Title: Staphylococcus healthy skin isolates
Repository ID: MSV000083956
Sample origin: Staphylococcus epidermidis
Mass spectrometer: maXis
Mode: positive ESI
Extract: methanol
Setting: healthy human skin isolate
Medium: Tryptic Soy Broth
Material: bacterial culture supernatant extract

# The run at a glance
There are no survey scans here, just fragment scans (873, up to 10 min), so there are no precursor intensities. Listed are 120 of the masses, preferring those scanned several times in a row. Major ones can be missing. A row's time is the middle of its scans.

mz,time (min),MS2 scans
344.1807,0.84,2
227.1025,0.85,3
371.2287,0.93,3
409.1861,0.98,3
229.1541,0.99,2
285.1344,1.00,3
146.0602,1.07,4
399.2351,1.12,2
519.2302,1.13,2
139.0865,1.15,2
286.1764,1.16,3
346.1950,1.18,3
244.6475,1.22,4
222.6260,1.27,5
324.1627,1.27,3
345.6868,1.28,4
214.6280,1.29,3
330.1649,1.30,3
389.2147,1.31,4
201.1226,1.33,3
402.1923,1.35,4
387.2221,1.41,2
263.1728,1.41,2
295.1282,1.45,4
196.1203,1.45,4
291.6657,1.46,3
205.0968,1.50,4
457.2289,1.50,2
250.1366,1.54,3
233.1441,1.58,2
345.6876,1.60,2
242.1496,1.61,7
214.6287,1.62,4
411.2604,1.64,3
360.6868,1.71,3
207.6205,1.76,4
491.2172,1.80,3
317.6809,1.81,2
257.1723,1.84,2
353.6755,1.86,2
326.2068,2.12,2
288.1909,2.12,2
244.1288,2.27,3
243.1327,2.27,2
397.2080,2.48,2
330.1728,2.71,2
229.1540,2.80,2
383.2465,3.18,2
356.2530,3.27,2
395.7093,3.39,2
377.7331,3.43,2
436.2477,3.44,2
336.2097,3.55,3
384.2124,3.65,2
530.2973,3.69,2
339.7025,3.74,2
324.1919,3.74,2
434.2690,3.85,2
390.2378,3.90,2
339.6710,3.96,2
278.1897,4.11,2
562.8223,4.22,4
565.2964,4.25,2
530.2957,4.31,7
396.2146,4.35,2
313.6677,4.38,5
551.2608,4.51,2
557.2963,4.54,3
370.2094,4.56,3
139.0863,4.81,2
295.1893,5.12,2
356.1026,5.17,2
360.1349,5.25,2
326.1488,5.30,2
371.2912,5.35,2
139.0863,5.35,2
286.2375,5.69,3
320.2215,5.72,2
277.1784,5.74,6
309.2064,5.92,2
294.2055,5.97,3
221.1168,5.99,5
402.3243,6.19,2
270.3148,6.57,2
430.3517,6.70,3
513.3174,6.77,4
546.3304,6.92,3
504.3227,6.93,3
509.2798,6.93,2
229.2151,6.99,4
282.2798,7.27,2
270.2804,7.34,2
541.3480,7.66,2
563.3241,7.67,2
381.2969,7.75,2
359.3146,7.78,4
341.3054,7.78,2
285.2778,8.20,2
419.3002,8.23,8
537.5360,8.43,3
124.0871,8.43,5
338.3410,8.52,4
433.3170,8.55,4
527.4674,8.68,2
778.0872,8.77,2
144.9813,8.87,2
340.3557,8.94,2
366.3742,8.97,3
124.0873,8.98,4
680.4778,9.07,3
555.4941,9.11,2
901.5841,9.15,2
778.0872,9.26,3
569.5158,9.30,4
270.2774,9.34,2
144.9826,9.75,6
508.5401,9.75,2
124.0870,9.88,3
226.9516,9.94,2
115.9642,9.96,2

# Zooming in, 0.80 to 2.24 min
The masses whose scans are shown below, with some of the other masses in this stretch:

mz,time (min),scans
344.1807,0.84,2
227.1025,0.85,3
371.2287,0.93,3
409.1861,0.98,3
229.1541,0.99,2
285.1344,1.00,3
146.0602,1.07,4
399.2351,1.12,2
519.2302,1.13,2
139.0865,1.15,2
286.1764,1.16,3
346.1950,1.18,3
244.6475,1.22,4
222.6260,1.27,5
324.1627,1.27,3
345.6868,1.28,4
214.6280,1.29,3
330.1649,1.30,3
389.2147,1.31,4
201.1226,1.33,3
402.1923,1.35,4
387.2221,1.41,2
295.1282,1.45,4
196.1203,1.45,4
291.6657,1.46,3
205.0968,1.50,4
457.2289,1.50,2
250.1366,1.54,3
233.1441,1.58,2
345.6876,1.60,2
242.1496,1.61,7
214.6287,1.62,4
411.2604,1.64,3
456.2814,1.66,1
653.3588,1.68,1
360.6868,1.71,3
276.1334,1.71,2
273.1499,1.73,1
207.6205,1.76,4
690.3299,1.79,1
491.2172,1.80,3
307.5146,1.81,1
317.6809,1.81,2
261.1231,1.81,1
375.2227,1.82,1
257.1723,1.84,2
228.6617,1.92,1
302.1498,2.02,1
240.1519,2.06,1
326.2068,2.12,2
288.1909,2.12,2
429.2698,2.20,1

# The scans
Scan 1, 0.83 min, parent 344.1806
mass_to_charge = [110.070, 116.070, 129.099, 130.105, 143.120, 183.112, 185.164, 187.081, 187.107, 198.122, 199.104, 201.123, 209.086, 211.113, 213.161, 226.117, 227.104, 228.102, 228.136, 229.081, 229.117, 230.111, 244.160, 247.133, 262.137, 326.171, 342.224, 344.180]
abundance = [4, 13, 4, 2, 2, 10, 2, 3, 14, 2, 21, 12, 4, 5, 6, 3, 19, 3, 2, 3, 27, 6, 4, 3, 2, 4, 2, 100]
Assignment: Ion C15H26N3O6+, likely [M+H]+ of C15H25N3O6; structure open. Estimated probability 0.96.
Peak assignments:
- 344.180: C15H26N3O6+ (precursor)
- 326.171: C15H24N3O5+ (H2O lost)
- 262.137: C10H20N3O5+ (C5H6O lost)
- 230.111: C9H16N3O4+
- 229.117: C10H17N2O4+
- 229.081: C9H13N2O5+
- 228.136: C10H18N3O3+
- 228.102: C14H14NO2+
- 227.104: C10H15N2O4+
- 226.117: C10H16N3O3+
- 213.161: C11H21N2O2+
- 201.123: C9H17N2O3+
- 198.122: C9H16N3O2+
- 187.107: C8H15N2O3+
- 185.164: C10H21N2O+
- 183.112: C9H15N2O2+
- 116.070: C5H10NO2+
- 110.070: C5H8N3+

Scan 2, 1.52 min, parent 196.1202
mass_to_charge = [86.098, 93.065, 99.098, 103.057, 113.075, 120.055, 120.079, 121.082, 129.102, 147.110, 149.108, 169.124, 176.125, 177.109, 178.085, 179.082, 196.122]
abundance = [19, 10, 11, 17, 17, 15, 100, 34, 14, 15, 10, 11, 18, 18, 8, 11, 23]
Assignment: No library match. Formula: undetermined. Small ions: 86.098 C5H12N+. Often a marker: 86.098 (leucine or isoleucine immonium); isomers are possible.

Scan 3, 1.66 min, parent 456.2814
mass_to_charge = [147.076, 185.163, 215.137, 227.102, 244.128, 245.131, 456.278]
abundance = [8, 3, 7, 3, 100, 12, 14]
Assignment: Best ion formula, uncertain: C21H38N5O6+. Estimated probability 0.81.
Peak assignments:
- 456.278: C21H38N5O6+ (precursor)
- 244.128: C10H18N3O4+
- 147.076: C5H11N2O3+

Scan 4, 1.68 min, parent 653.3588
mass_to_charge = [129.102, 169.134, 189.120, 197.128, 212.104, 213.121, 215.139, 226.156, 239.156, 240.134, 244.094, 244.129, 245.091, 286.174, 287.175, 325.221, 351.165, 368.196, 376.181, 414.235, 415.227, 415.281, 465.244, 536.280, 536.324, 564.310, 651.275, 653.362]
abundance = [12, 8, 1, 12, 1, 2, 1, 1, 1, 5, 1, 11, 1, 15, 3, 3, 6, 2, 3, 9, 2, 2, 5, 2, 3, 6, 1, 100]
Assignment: Ion C29H49N8O9+, likely [M+H]+ of C29H48N8O9; structure open. Estimated probability 0.86. Likely class: Polypeptides.
Peak assignments:
- 653.362: C29H49N8O9+ (precursor)
- 564.310: C26H42N7O7+ (C3H7NO2 lost)
- 240.134: C11H18N3O3+
- 226.156: C11H20N3O2+
- 215.139: C10H19N2O3+
- 212.104: C9H14N3O3+
- 197.128: C10H17N2O2+
- 169.134: C9H17N2O+
- 129.102: C6H13N2O+

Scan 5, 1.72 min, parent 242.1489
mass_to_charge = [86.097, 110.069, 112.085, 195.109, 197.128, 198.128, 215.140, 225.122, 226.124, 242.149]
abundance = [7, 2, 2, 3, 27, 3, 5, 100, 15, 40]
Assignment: The ion is C11H20N3O3+. Estimated probability 0.99. Likely class: Carboxylic acids and derivatives.
Peak assignments:
- 242.149: C11H20N3O3+ (precursor)
- 225.122: C11H17N2O3+ (NH3 lost)
- 215.140: C10H19N2O3+ (HCN lost)
- 197.128: C10H17N2O2+ (CH3NO lost)
- 86.097: C5H12N+

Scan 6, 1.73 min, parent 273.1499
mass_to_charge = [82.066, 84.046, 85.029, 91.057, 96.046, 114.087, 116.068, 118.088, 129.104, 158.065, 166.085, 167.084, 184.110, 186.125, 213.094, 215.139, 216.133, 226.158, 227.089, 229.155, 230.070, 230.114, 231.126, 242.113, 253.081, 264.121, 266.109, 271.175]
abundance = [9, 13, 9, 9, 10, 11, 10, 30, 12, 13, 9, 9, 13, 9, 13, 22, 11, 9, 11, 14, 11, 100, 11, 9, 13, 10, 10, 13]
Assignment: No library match. Formula: undetermined. Small ions: 96.046 C5H6NO+, 85.029 C4H5O2+, 84.046 C4H6NO+, 82.066 C5H8N+.

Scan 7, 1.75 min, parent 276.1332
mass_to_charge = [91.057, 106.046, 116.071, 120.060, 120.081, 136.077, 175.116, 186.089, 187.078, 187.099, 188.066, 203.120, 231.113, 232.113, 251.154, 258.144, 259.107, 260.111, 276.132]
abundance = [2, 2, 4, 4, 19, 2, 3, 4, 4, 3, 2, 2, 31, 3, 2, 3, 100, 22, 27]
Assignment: [M+H]+ of C14H17N3O3; a weak lead is Cyclo(S-Phe-S-Gln), NC(=O)CCC1NC(=O)C(Cc2ccccc2)NC1=O or something close to it. Estimated probability 0.63. Likely class: Carboxylic acids and derivatives.
Peak assignments:
- 276.132: C14H18N3O3+ (precursor)
- 259.107: C14H15N2O3+ (NH3 lost)
- 231.113: C13H15N2O2+ (CH3NO lost)
- 120.081: C8H10N+
- 116.071: C5H10NO2+

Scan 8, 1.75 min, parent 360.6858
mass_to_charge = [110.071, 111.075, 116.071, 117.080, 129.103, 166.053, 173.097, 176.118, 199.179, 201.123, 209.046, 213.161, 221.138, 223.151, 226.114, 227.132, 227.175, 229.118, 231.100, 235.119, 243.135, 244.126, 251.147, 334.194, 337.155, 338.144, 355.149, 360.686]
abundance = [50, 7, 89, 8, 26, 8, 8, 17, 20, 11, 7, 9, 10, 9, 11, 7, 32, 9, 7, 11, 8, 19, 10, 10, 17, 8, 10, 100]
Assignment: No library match. Formula: undetermined. Small ions: 116.071 C5H10NO2+.

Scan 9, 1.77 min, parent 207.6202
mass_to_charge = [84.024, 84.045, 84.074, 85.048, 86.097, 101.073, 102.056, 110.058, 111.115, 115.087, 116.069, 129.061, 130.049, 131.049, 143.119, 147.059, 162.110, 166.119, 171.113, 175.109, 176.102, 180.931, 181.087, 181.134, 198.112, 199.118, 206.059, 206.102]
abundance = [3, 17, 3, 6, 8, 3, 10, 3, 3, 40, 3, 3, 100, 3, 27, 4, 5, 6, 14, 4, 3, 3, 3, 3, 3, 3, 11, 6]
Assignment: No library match. Formula: undetermined.

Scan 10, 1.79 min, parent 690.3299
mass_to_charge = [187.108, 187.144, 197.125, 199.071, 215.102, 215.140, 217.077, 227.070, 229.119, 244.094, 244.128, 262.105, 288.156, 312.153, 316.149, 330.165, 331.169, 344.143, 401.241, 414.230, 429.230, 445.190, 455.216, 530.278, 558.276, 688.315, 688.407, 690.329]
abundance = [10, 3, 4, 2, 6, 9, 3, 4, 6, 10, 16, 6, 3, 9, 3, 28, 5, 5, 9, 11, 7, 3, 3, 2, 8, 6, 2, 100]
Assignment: Ion C28H48N7O13+, likely [M+H]+ of C28H47N7O13; structure open. Estimated probability 0.77.
Peak assignments:
- 690.329: C28H48N7O13+ (precursor)
- 215.140: C10H19N2O3+
- 197.125: C5H17N4O4+
- 187.144: C9H19N2O2+
- 187.108: C8H15N2O3+

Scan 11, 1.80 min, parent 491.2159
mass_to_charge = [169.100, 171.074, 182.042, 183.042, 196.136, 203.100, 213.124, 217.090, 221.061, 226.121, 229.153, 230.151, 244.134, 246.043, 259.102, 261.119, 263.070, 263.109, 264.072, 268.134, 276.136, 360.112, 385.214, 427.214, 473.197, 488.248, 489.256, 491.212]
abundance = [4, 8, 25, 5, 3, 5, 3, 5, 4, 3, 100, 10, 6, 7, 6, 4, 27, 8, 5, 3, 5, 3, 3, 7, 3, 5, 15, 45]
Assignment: Ion C20H35N4O8S+, likely [M+H]+ of C20H34N4O8S; structure open. This scan alone may not settle the call. Estimated probability 0.89.
Peak assignments:
- 491.212: C20H35N4O8S+ (precursor)
- 246.043: C9H12NO5S+
- 229.153: C11H21N2O3+
- 217.090: C10H17O3S+
- 203.100: C8H15N2O4+
- 171.074: C7H11N2O3+

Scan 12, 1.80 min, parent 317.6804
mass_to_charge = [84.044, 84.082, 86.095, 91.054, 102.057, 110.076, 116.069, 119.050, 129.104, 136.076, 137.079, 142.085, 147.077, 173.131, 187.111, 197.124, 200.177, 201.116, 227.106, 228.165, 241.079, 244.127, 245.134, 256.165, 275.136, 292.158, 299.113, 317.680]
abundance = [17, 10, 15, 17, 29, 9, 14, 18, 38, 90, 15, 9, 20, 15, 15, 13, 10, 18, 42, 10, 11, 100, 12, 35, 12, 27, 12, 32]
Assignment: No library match. Formula: undetermined. Small ions: 116.069 C5H10NO2+, 102.057 C4H8NO2+, 86.095 C5H12N+, 84.082 C5H10N+.

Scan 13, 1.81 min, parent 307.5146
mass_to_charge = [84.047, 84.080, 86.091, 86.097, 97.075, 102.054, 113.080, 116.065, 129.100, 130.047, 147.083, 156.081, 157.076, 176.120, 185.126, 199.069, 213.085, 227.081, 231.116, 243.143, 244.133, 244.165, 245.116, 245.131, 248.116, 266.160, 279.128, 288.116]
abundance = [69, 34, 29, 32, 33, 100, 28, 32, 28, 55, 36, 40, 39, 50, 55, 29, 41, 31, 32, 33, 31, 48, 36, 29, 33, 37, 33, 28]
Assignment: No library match. Formula: undetermined. Small ions: 102.054 C4H8NO2+, 86.097 C5H12N+, 84.080 C5H10N+. Often a marker: 86.097 (leucine or isoleucine immonium), 84.080 (lysine or pipecolate immonium); isomers are possible.

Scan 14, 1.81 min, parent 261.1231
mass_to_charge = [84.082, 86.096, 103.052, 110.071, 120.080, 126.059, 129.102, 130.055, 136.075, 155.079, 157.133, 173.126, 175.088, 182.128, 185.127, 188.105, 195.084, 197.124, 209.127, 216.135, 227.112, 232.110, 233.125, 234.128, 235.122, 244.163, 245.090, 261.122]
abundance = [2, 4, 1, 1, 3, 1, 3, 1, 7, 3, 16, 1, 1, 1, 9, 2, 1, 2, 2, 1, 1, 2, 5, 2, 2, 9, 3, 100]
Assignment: The ion is C14H17N2O3+.

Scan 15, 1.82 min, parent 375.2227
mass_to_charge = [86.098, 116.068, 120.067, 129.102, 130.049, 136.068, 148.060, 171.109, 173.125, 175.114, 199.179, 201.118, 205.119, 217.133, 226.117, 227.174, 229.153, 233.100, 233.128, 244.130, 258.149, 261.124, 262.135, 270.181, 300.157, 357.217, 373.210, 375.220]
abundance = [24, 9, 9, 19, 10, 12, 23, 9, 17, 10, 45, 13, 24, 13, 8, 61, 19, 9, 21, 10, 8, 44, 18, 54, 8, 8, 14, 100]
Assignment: Ion C16H31N4O6+, likely [M+H]+ of C16H30N4O6; structure open. Estimated probability 0.89.
Peak assignments:
- 375.220: C16H31N4O6+ (precursor)
- 357.217: C16H29N4O5+ (H2O lost)
- 270.181: C13H24N3O3+
- 261.124: C14H17N2O3+
- 244.130: C10H18N3O4+
- 233.128: C13H17N2O2+
- 233.100: C10H17O6+
- 229.153: C11H21N2O3+
- 227.174: C12H23N2O2+
- 226.117: C10H16N3O3+
- 217.133: C13H17N2O+
- 205.119: C8H17N2O4+
- 199.179: C11H23N2O+
- 148.060: C5H10NO4+
- 130.049: C5H8NO3+
- 129.102: C6H13N2O+
- 120.067: C4H10NO3+

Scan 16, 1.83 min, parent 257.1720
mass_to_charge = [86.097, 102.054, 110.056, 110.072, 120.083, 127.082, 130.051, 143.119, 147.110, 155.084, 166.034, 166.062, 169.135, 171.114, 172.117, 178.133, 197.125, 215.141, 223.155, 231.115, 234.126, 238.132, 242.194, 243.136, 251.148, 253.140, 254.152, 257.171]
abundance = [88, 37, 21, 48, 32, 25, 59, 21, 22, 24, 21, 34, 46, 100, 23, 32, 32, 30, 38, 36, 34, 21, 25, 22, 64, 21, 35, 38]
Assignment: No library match. Formula: undetermined. Small ions: 169.135 C9H17N2O+, 86.097 C5H12N+. Often a marker: 86.097 (leucine or isoleucine immonium); isomers are possible.

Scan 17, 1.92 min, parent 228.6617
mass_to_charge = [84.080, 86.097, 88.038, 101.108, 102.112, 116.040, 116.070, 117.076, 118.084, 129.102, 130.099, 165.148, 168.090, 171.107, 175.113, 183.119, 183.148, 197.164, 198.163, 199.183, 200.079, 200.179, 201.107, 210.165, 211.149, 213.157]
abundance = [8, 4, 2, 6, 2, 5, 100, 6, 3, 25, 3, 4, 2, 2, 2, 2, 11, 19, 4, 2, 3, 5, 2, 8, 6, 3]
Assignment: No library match. Formula: undetermined.

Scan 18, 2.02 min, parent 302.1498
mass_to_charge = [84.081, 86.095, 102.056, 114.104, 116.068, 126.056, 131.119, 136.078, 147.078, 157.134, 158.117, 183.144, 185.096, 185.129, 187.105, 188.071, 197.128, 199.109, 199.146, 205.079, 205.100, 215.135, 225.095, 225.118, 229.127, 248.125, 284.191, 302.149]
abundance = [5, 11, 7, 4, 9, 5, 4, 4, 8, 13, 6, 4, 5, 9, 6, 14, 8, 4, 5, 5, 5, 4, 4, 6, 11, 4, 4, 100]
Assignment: Best ion formula, uncertain: C16H20N3O3+. This scan alone may not settle the call.

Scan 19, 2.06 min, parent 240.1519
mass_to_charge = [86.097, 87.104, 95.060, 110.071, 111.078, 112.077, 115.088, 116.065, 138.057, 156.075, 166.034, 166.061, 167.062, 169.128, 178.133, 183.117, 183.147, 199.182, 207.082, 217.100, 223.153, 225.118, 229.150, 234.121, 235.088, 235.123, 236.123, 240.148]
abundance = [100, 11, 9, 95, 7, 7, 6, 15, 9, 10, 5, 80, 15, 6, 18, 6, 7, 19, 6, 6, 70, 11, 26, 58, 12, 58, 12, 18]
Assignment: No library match. Formula: undetermined. Small ions: 86.097 C5H12N+. Often a marker: 86.097 (leucine or isoleucine immonium); isomers are possible.

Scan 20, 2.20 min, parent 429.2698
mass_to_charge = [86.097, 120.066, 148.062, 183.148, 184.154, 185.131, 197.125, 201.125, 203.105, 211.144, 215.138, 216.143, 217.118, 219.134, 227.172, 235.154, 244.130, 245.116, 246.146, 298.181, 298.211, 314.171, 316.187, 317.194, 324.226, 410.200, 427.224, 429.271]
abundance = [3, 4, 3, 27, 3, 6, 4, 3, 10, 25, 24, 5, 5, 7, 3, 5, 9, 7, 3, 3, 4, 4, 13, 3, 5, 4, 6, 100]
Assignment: The ion is C20H37N4O6+. Estimated probability 0.98. Likely class: Polypeptides.
Peak assignments:
- 429.271: C20H37N4O6+ (precursor)
- 324.226: C17H30N3O3+
- 298.211: C15H28N3O3+
- 298.181: C19H24NO2+
- 246.146: C10H20N3O4+
- 244.130: C10H18N3O4+
- 219.134: C9H19N2O4+
- 217.118: C9H17N2O4+
- 215.138: C10H19N2O3+
- 211.144: C11H19N2O2+
- 197.125: C5H17N4O4+
- 185.131: C14H17+
- 183.148: C10H19N2O+
- 148.062: C5H10NO4+
- 120.066: C4H10NO3+
- 86.097: C5H12N+

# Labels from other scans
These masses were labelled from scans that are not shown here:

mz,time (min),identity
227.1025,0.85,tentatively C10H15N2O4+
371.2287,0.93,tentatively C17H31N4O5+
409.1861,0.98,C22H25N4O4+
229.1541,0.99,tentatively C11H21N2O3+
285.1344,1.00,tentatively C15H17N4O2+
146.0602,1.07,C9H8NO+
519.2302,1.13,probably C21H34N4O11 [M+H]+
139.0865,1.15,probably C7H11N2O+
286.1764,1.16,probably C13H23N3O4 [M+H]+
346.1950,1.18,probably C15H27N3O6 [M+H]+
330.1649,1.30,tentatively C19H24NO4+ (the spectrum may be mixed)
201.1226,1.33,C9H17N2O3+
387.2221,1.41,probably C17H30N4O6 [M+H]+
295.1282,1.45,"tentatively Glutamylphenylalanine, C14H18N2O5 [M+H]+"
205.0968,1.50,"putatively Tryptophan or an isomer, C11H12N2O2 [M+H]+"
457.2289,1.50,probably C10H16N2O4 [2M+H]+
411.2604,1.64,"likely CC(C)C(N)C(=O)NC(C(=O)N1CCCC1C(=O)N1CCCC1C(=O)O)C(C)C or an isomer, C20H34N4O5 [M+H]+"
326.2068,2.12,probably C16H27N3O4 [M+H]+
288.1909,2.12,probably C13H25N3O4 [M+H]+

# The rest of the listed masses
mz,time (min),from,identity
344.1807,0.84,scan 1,probably C15H25N3O6 [M+H]+
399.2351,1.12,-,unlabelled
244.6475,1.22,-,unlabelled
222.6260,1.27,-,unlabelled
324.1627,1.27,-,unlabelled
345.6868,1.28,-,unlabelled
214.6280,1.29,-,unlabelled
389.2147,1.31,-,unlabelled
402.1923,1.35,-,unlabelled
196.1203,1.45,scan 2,unlabelled
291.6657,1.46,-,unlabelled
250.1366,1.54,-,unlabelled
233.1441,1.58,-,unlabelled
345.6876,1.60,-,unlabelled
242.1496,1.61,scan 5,C11H20N3O3+
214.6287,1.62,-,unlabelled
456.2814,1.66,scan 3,tentatively C21H38N5O6+
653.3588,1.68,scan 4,probably C29H48N8O9 [M+H]+
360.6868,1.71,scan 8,unlabelled
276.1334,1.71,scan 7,"tentatively Cyclo(S-Phe-S-Gln) or an isomer, C14H17N3O3 [M+H]+"
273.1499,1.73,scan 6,unlabelled
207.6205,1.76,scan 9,unlabelled
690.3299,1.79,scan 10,probably C28H47N7O13 [M+H]+
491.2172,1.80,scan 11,probably C20H34N4O8S [M+H]+
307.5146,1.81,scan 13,unlabelled
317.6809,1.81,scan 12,unlabelled
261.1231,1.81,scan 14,probably C14H17N2O3+
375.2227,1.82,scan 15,probably C16H30N4O6 [M+H]+
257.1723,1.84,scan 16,unlabelled
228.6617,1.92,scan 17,unlabelled
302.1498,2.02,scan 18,tentatively C16H20N3O3+
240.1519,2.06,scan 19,unlabelled
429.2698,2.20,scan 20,C20H37N4O6+